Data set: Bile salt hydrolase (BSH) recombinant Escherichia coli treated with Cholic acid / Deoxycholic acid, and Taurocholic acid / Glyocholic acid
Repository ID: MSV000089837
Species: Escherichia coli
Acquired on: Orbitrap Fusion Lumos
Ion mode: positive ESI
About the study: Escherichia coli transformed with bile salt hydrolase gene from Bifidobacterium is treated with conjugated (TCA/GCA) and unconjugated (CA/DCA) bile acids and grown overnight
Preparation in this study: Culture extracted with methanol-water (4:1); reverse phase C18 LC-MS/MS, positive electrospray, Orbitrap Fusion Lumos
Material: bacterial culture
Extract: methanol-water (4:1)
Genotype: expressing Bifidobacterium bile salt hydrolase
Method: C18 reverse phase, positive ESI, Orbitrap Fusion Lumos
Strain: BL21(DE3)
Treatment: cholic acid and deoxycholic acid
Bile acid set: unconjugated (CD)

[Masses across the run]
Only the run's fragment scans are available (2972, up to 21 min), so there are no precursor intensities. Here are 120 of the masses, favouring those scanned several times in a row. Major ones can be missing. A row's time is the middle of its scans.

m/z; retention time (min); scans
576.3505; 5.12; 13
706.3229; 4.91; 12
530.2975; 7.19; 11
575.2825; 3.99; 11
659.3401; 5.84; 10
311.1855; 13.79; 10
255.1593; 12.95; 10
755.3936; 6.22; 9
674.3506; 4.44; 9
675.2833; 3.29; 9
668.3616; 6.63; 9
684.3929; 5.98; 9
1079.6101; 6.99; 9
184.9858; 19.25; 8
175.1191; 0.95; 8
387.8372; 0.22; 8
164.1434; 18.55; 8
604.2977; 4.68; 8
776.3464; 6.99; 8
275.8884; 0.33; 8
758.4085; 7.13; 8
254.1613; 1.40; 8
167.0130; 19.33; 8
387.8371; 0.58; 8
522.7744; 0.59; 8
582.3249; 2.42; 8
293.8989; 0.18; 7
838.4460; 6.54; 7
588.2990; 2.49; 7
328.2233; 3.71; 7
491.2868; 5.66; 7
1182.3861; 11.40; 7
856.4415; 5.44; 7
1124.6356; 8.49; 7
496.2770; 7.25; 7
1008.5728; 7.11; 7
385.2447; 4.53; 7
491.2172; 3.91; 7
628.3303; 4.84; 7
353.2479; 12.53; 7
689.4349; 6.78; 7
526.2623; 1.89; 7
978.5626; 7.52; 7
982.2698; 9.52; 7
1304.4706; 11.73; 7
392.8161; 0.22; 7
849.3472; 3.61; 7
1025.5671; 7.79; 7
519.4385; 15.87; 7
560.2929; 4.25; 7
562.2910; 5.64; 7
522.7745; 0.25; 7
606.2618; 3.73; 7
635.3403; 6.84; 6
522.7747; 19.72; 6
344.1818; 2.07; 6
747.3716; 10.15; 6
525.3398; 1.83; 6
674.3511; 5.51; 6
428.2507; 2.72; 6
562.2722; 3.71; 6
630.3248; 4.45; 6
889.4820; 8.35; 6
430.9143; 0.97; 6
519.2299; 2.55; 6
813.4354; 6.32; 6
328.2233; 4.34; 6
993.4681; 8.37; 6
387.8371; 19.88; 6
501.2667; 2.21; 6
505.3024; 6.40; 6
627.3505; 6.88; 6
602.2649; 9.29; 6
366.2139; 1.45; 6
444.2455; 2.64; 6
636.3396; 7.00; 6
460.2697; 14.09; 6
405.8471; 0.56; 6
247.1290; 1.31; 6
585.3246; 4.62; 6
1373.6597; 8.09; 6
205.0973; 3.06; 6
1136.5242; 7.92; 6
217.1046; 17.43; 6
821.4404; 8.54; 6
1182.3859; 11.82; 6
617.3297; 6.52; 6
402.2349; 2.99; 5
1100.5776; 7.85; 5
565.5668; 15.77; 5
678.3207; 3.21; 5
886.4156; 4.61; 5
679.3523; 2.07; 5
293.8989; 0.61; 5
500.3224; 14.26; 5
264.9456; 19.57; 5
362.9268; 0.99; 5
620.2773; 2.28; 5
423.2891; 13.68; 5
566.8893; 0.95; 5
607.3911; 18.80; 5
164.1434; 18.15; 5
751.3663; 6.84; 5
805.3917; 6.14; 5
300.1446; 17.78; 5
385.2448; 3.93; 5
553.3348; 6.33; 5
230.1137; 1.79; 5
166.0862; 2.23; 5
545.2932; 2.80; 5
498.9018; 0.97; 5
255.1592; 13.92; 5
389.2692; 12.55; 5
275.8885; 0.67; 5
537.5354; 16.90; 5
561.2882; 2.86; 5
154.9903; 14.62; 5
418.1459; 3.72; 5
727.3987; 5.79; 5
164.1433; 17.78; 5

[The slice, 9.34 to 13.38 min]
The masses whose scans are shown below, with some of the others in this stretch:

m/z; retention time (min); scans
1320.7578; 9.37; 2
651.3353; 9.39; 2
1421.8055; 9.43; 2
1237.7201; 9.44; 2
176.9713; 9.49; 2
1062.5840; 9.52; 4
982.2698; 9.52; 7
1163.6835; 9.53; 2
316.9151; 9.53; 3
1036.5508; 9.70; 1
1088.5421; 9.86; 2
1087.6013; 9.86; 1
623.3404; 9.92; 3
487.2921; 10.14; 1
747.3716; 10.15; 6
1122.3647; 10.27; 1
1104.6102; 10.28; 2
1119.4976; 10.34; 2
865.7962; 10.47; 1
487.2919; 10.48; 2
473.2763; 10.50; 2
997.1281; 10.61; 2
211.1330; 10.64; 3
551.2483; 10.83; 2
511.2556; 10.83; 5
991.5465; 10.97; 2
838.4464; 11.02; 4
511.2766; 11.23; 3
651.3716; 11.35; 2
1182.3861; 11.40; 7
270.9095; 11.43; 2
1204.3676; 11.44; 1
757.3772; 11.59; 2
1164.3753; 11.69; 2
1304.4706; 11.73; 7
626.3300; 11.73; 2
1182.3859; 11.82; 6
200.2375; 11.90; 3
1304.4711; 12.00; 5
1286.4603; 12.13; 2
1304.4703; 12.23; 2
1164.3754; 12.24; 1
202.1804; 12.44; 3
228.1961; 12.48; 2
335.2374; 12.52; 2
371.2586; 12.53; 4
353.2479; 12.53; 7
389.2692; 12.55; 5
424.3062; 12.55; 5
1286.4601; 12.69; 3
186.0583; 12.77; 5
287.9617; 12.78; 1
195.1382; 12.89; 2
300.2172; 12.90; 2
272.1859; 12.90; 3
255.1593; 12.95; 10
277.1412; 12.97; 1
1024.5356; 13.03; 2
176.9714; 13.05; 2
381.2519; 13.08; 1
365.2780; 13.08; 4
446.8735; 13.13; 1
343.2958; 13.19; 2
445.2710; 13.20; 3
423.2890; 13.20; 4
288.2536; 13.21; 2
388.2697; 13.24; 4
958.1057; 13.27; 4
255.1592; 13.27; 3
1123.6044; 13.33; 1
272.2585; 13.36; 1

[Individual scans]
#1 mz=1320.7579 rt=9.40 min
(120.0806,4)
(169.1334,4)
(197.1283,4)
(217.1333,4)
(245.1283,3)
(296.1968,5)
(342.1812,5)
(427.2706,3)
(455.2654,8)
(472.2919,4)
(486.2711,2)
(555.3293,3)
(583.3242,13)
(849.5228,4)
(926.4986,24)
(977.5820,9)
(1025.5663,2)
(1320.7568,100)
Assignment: Fragments with one fitting formula: 169.1334 C9H17N2O+, 120.0806 C8H10N+. Often a marker: 120.0806 (phenylalanine immonium); isomers are possible.

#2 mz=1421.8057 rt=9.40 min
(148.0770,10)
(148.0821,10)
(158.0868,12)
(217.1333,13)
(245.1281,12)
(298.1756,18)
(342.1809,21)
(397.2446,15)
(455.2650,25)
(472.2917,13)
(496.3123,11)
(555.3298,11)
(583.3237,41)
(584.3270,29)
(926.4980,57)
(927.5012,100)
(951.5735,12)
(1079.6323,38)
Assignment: No annotation.

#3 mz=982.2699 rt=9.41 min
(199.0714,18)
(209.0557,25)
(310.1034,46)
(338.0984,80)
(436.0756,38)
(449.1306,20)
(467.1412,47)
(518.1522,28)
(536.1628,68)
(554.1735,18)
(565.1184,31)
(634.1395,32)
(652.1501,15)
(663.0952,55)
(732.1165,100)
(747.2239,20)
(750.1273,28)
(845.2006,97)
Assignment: No annotation.

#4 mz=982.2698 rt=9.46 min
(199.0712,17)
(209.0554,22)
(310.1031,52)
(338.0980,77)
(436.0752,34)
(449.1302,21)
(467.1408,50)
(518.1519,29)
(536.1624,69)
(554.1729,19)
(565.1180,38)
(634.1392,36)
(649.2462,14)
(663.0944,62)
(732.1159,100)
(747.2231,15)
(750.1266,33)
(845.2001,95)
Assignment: No confident match or formula.

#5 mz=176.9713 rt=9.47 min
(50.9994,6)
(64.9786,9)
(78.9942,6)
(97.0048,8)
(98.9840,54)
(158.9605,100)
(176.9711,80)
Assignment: [M+H]+ of CH6O6P2; best candidate, uncertain: Medronic acid, O=P(O)(O)CP(=O)(O)O.
Ranked candidates for CH6O6P2 [M+H]+:
Medronic acid, O=P(O)(O)CP(=O)(O)O, p=65%
other, p=35%
Assigned peaks:
176.9711 CH7O6P2+ precursor
158.9605 CH5O5P2+ loss of H2O
97.0048 CH6O3P+ loss of HPO3

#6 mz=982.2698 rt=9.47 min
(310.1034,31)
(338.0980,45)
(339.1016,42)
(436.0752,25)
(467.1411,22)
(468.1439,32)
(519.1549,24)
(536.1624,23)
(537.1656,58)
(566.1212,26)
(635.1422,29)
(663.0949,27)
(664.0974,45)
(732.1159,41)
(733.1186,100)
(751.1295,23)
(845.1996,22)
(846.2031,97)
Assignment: Not annotated.

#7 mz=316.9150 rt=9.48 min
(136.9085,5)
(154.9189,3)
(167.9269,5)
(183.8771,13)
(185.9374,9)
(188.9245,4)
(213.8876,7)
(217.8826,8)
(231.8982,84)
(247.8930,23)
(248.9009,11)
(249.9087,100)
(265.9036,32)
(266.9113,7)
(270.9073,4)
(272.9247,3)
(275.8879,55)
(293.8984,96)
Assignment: Reads as inorganic or metal-containing ion.

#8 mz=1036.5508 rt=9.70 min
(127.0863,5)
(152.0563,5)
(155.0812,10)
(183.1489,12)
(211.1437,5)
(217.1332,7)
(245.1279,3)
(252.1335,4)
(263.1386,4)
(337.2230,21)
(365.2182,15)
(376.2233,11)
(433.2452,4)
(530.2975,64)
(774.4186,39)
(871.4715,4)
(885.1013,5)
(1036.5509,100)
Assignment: Fragments with one fitting formula: 155.0812 C7H11N2O2+, 127.0863 C6H11N2O+.

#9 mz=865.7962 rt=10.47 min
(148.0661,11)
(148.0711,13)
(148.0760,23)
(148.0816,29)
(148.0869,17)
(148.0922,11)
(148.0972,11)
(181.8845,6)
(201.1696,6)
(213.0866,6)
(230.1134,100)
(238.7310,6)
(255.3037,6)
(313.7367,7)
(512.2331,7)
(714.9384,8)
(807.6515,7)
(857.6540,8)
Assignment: Unassigned.

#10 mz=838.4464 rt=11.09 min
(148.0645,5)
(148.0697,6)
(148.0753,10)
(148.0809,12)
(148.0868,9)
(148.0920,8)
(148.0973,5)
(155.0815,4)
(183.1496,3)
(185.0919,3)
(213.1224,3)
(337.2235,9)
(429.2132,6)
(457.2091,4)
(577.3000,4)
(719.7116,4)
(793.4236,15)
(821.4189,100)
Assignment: Ion C41H60N9O10+, likely [M+NH4]+ of C41H56N8O10; structure open.
Assigned peaks:
821.4189 C41H57N8O10+ loss of NH3
793.4236 C40H57N8O9+ loss of CH3NO
337.2235 C17H29N4O3+

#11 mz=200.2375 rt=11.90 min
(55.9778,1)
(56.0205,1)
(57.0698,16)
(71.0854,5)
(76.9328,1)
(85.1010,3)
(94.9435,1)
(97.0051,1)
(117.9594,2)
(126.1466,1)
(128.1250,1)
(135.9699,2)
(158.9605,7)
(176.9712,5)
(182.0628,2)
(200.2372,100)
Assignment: The ion is C13H30N+.
Assigned peaks:
200.2372 C13H30N+ precursor
85.1010 C6H13+
71.0854 C5H11+
57.0698 C4H9+

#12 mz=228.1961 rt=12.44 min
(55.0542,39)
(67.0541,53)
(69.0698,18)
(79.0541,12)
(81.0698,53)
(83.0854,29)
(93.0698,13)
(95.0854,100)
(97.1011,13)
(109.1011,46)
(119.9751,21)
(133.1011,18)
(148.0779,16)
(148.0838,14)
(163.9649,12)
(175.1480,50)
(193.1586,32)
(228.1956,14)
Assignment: The ion is C13H26NO2+.
Assigned peaks:
228.1956 C13H26NO2+ precursor
193.1586 C13H21O+ loss of H2O + NH3
175.1480 C13H19+ loss of 2 H2O + NH3
133.1011 C10H13+
109.1011 C8H13+
97.1011 C7H13+
95.0854 C7H11+
93.0698 C7H9+
83.0854 C6H11+
81.0698 C6H9+
79.0541 C6H7+
69.0698 C5H9+
67.0541 C5H7+
55.0542 C4H7+

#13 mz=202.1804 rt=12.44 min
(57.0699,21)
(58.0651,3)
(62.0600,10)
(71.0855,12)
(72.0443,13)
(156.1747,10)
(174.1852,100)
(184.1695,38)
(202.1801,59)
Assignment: Ion C11H24NO2+, likely [M+H]+ of C11H23NO2; structure open.
Ranked candidates for C11H23NO2 [M+H]+:
CCCCCCCCN(C=O)CCO (in silico), p=19%
other, p=81%
Assigned peaks:
202.1801 C11H24NO2+ precursor
184.1695 C11H22NO+ loss of H2O
174.1852 C10H24NO+ loss of CO
156.1747 C10H22N+ loss of CH2O2
72.0443 C3H6NO+
71.0855 C5H11+
62.0600 C2H8NO+
57.0699 C4H9+

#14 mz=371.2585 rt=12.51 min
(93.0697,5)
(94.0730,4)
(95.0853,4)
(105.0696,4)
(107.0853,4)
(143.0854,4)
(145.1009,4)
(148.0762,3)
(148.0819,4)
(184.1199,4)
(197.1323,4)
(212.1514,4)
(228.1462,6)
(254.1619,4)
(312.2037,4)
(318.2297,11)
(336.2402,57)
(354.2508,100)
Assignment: The ion is C24H35O3+. A better scan would help confirm this. Much of the strong signal is not assigned to this ion.

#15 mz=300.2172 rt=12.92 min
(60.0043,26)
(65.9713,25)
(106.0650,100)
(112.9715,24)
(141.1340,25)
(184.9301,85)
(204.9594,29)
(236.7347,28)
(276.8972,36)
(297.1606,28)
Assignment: Tentative composition C16H30NO4+.

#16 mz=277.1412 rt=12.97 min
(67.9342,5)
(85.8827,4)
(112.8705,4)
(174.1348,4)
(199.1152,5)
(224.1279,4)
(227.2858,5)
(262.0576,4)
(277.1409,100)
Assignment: The ion is C14H22NaO4+. This ion alone may not settle the call.

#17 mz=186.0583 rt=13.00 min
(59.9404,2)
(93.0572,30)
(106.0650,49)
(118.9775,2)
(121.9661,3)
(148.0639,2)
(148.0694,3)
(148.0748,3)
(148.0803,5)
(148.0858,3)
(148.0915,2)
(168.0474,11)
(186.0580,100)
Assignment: Ion C8H12NO2S+, likely [M+H]+ of C8H11NO2S; structure open. Class: Pyridines and derivatives. A better scan would help confirm this.
Assigned peaks:
186.0580 C8H12NO2S+ precursor
168.0474 C8H10NOS+ loss of H2O
106.0650 C7H8N+ loss of CH4O2S
93.0572 C6H7N+•

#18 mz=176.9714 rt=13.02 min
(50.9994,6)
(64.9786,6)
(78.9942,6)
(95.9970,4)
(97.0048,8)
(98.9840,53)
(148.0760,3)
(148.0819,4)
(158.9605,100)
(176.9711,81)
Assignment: [M+H]+ of CH6O6P2; best candidate, uncertain: Medronic acid, O=P(O)(O)CP(=O)(O)O. Class: Organic phosphonic acids and derivatives.
Ranked candidates for CH6O6P2 [M+H]+:
Medronic acid, O=P(O)(O)CP(=O)(O)O, p=64%
other, p=36%
Assigned peaks:
176.9711 CH7O6P2+ precursor
158.9605 CH5O5P2+ loss of H2O
97.0048 CH6O3P+ loss of HPO3

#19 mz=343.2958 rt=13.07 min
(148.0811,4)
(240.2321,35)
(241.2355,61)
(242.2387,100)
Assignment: The ion is C19H39N2O3+. Much of the strong signal is not assigned to this ion.

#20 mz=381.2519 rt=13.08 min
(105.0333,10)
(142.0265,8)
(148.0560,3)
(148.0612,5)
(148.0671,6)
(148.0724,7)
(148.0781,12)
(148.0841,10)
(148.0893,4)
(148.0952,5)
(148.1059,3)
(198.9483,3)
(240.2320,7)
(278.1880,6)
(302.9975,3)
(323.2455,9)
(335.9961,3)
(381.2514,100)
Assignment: Tentative composition C22H34N2NaO2+. A better scan would help confirm this.

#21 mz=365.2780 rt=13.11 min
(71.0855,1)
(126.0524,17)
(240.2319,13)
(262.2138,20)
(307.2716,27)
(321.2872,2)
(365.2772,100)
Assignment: Lauramidopropyl betaine, CCCCCCCCCCCC(=O)NCCC[N+](C)(C)CC(=O)[O-] or a close isomer (C19H38N2O3, [M+Na]+).
Assigned peaks:
365.2772 C19H38N2NaO3+ precursor
321.2872 C18H38N2NaO+ loss of CO2
307.2716 C17H36N2NaO+ loss of C2H2O2
262.2138 C15H29NNaO+
240.2319 C15H30NO+
126.0524 C4H9NNaO2+

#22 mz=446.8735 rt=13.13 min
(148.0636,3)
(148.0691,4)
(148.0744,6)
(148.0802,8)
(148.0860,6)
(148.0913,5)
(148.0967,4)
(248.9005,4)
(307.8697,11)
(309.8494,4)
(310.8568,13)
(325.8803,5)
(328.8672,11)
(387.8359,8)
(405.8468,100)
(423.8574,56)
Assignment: Reads as inorganic or metal-containing ion.

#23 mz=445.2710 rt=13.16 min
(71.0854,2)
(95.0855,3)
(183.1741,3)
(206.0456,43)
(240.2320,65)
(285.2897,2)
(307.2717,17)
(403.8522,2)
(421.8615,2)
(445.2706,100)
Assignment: [M+Na]+ of C20H42N2O5S; probably CCCCCCCCCCCC(=O)NCCC[N+](C)(C)CC(O)CS(=O)(=O)[O-] or a near isomer. Class: Fatty Acyls.
Assigned peaks:
445.2706 C20H42N2NaO5S+ precursor
307.2717 C17H36N2NaO+
240.2320 C15H30NO+
206.0456 C5H13NNaO4S+
183.1741 C12H23O+
95.0855 C7H11+

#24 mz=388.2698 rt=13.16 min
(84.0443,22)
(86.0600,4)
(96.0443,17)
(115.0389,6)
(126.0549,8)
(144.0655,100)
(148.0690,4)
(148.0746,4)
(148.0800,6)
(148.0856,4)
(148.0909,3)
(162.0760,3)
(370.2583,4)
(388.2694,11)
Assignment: The ion is C20H38NO6+.
Assigned peaks:
388.2694 C20H38NO6+ precursor
370.2583 C20H36NO5+ loss of H2O
144.0655 C6H10NO3+
126.0549 C6H8NO2+
115.0389 C5H7O3+
96.0443 C5H6NO+
86.0600 C4H8NO+
84.0443 C4H6NO+

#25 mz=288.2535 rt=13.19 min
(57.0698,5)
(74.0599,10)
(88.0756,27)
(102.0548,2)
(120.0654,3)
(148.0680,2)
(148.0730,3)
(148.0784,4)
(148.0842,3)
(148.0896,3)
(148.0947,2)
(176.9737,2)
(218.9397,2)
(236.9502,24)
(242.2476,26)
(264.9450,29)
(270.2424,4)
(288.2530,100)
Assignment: The ion is C16H34NO3+.
Assigned peaks:
288.2530 C16H34NO3+ precursor
270.2424 C16H32NO2+ loss of H2O
242.2476 C15H32NO+ loss of CH2O2
120.0654 C4H10NO3+
102.0548 C4H8NO2+
88.0756 C4H10NO+
74.0599 C3H8NO+
57.0698 C4H9+

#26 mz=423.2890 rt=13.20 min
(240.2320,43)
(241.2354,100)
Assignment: Appears at about the same time as scan 23, and together they fit one molecule, C20H42N2O5S, as [M+Na]+ there and [M+H]+ here. The ion is then C20H43N2O5S+.

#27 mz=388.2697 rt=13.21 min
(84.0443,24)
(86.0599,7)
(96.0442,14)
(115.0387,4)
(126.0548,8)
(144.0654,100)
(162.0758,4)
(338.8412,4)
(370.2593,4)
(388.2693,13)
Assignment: The ion is C20H38NO6+.
Assigned peaks:
388.2693 C20H38NO6+ precursor
370.2593 C20H36NO5+ loss of H2O
162.0758 C6H12NO4+
144.0654 C6H10NO3+
126.0548 C6H8NO2+
96.0442 C5H6NO+
86.0599 C4H8NO+
84.0443 C4H6NO+

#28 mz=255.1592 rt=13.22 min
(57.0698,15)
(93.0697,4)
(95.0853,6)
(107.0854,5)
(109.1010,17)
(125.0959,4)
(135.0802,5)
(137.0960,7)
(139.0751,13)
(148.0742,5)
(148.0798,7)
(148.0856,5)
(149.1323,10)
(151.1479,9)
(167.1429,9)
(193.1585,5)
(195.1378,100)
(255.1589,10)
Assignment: The ion is C14H23O4+.
Assigned peaks:
255.1589 C14H23O4+ precursor
195.1378 C12H19O2+ loss of C2H4O2
193.1585 C13H21O+ loss of CH2O3
167.1429 C11H19O+ loss of C3H4O3
151.1479 C11H19+
149.1323 C11H17+
139.0751 C8H11O2+
137.0960 C9H13O+
135.0802 C9H11O+
125.0959 C8H13O+
109.1010 C8H13+
107.0854 C8H11+
95.0853 C7H11+
93.0697 C7H9+
57.0698 C4H9+

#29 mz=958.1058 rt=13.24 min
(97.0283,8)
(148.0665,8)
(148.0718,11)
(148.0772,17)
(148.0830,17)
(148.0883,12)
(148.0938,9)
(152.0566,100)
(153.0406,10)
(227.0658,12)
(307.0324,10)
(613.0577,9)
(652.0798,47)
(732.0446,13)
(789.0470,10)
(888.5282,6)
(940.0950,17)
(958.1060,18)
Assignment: [M]+ of C28H35N9O23P3; a weak lead is Nc1nc2c(ncn2C2OC(COP(=O)(O)OC3C(CO[P+](=O)O)OC(n4ccc(=O)[nH]c4=O)C3O)C(OP(=O)(O)OCC3OC(n4ccc(=O)[nH]c4=O)C(O)C3O)C2O)c(=O)[nH]1 or something close to it.
Assigned peaks:
958.1060 C28H35N9O23P3+ precursor
940.0950 C28H33N9O22P3+ loss of H2O
153.0406 C5H5N4O2+
152.0566 C5H6N5O+
97.0283 C5H5O2+

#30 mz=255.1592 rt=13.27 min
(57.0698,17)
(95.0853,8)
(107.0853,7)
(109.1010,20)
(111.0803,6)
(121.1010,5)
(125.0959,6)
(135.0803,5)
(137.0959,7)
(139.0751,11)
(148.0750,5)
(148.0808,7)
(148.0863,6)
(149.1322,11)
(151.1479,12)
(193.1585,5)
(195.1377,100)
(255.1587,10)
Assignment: The ion is C14H23O4+.
Assigned peaks:
255.1587 C14H23O4+ precursor
195.1377 C12H19O2+ loss of C2H4O2
193.1585 C13H21O+ loss of CH2O3
151.1479 C11H19+
149.1322 C11H17+
139.0751 C8H11O2+
137.0959 C9H13O+
135.0803 C9H11O+
125.0959 C8H13O+
121.1010 C9H13+
111.0803 C7H11O+
109.1010 C8H13+
107.0853 C8H11+
95.0853 C7H11+
57.0698 C4H9+

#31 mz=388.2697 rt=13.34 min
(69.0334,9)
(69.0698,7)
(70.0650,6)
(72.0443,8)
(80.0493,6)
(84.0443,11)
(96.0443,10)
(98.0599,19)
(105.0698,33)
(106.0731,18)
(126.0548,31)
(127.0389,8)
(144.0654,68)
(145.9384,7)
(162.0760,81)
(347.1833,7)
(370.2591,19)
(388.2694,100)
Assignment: The ion is C20H38NO6+.
Assigned peaks:
388.2694 C20H38NO6+ precursor
370.2591 C20H36NO5+ loss of H2O
162.0760 C6H12NO4+
144.0654 C6H10NO3+
127.0389 C6H7O3+
126.0548 C6H8NO2+
105.0698 C8H9+
98.0599 C5H8NO+
96.0443 C5H6NO+
84.0443 C4H6NO+
80.0493 C5H6N+
72.0443 C3H6NO+
70.0650 C4H8N+
69.0698 C5H9+
69.0334 C4H5O+

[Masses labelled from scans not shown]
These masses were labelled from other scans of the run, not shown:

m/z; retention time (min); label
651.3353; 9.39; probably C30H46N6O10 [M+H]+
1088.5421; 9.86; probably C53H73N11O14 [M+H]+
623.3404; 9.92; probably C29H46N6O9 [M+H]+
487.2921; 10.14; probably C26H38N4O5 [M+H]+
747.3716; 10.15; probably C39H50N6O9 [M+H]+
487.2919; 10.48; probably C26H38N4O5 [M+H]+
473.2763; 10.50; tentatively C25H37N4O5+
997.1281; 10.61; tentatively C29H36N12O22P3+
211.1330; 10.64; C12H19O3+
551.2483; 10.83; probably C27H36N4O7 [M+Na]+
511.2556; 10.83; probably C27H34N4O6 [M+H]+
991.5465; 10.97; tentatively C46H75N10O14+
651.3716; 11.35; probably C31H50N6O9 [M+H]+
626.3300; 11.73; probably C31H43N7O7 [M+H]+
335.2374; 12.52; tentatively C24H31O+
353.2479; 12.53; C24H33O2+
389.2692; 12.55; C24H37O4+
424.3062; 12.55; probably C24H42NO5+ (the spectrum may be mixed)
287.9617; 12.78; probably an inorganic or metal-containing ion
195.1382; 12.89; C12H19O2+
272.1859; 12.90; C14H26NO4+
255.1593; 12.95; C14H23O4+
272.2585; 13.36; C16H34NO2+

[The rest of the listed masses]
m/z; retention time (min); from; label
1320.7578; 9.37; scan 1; not assigned
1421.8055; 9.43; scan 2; not assigned
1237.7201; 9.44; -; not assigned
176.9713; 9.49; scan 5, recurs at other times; tentatively Medronic acid, CH6O6P2 [M+H]+ (perhaps background, or a peak's tail)
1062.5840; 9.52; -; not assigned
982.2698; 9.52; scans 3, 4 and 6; not assigned
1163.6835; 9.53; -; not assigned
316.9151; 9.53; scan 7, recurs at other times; probably an inorganic or metal-containing ion (perhaps background, or a peak's tail)
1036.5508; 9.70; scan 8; not assigned
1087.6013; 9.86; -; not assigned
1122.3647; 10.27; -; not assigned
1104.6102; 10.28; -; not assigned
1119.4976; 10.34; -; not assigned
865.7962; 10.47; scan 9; not assigned
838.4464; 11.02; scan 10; probably C41H56N8O10 [M+NH4]+
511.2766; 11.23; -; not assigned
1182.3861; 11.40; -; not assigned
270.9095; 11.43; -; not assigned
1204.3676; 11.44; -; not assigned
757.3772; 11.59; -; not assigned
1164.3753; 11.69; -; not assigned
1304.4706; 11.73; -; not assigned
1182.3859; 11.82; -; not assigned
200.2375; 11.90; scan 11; C13H30N+
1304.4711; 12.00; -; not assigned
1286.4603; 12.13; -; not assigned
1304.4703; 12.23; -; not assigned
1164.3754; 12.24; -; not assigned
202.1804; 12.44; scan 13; probably C11H23NO2 [M+H]+
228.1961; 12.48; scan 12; C13H26NO2+
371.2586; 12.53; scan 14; probably C24H35O3+ (the spectrum may be mixed)
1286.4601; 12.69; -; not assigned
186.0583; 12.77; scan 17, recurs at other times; probably C8H11NO2S [M+H]+ (perhaps background, or a peak's tail)
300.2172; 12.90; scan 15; tentatively C16H30NO4+
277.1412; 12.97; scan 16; probably C14H22NaO4+
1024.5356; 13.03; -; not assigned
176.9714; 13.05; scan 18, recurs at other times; tentatively Medronic acid, CH6O6P2 [M+H]+ (perhaps background, or a peak's tail)
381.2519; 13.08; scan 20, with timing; tentatively C22H34N2NaO2+, though it may just be [M+K]+ of the molecule that gives 365.2780 (Lauramidopropyl betaine or an isomer), usually a lab contaminant
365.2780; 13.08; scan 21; Lauramidopropyl betaine or an isomer, C19H38N2O3 [M+Na]+, usually a lab contaminant
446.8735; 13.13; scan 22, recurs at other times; probably an inorganic or metal-containing ion (perhaps background, or a peak's tail)
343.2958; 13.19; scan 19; probably C19H39N2O3+ (the spectrum may be mixed)
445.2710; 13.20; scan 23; likely CCCCCCCCCCCC(=O)NCCC[N+](C)(C)CC(O)CS(=O)(=O)[O-] or an isomer, C20H42N2O5S [M+Na]+, usually a lab contaminant
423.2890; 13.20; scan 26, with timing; probably [M+H]+ of the molecule that gives 445.2710 (C20H42N2O5S), usually a lab contaminant
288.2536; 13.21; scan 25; C16H34NO3+
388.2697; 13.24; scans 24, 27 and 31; C20H38NO6+
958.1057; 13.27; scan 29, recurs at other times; tentatively Nc1nc2c(ncn2C2OC(COP(=O)(O)OC3C(CO[P+](=O)O)OC(n4ccc(=O)[nH]c4=O)C3O)C(OP(=O)(O)OCC3OC(n4ccc(=O)[nH]c4=O)C(O)C3O)C2O)c(=O)[nH]1 or an isomer, C28H35N9O23P3 [M]+ (perhaps background, or a peak's tail)
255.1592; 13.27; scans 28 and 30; C14H23O4+
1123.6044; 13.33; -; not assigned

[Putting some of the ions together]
- At 13.20 min, 2 masses probably come from one molecule, likely CCCCCCCCCCCC(=O)NCCC[N+](C)(C)CC(O)CS(=O)(=O)[O-] or an isomer (C20H42N2O5S), usually a lab contaminant: 445.2710 [M+Na]+ and 423.2890 [M+H]+.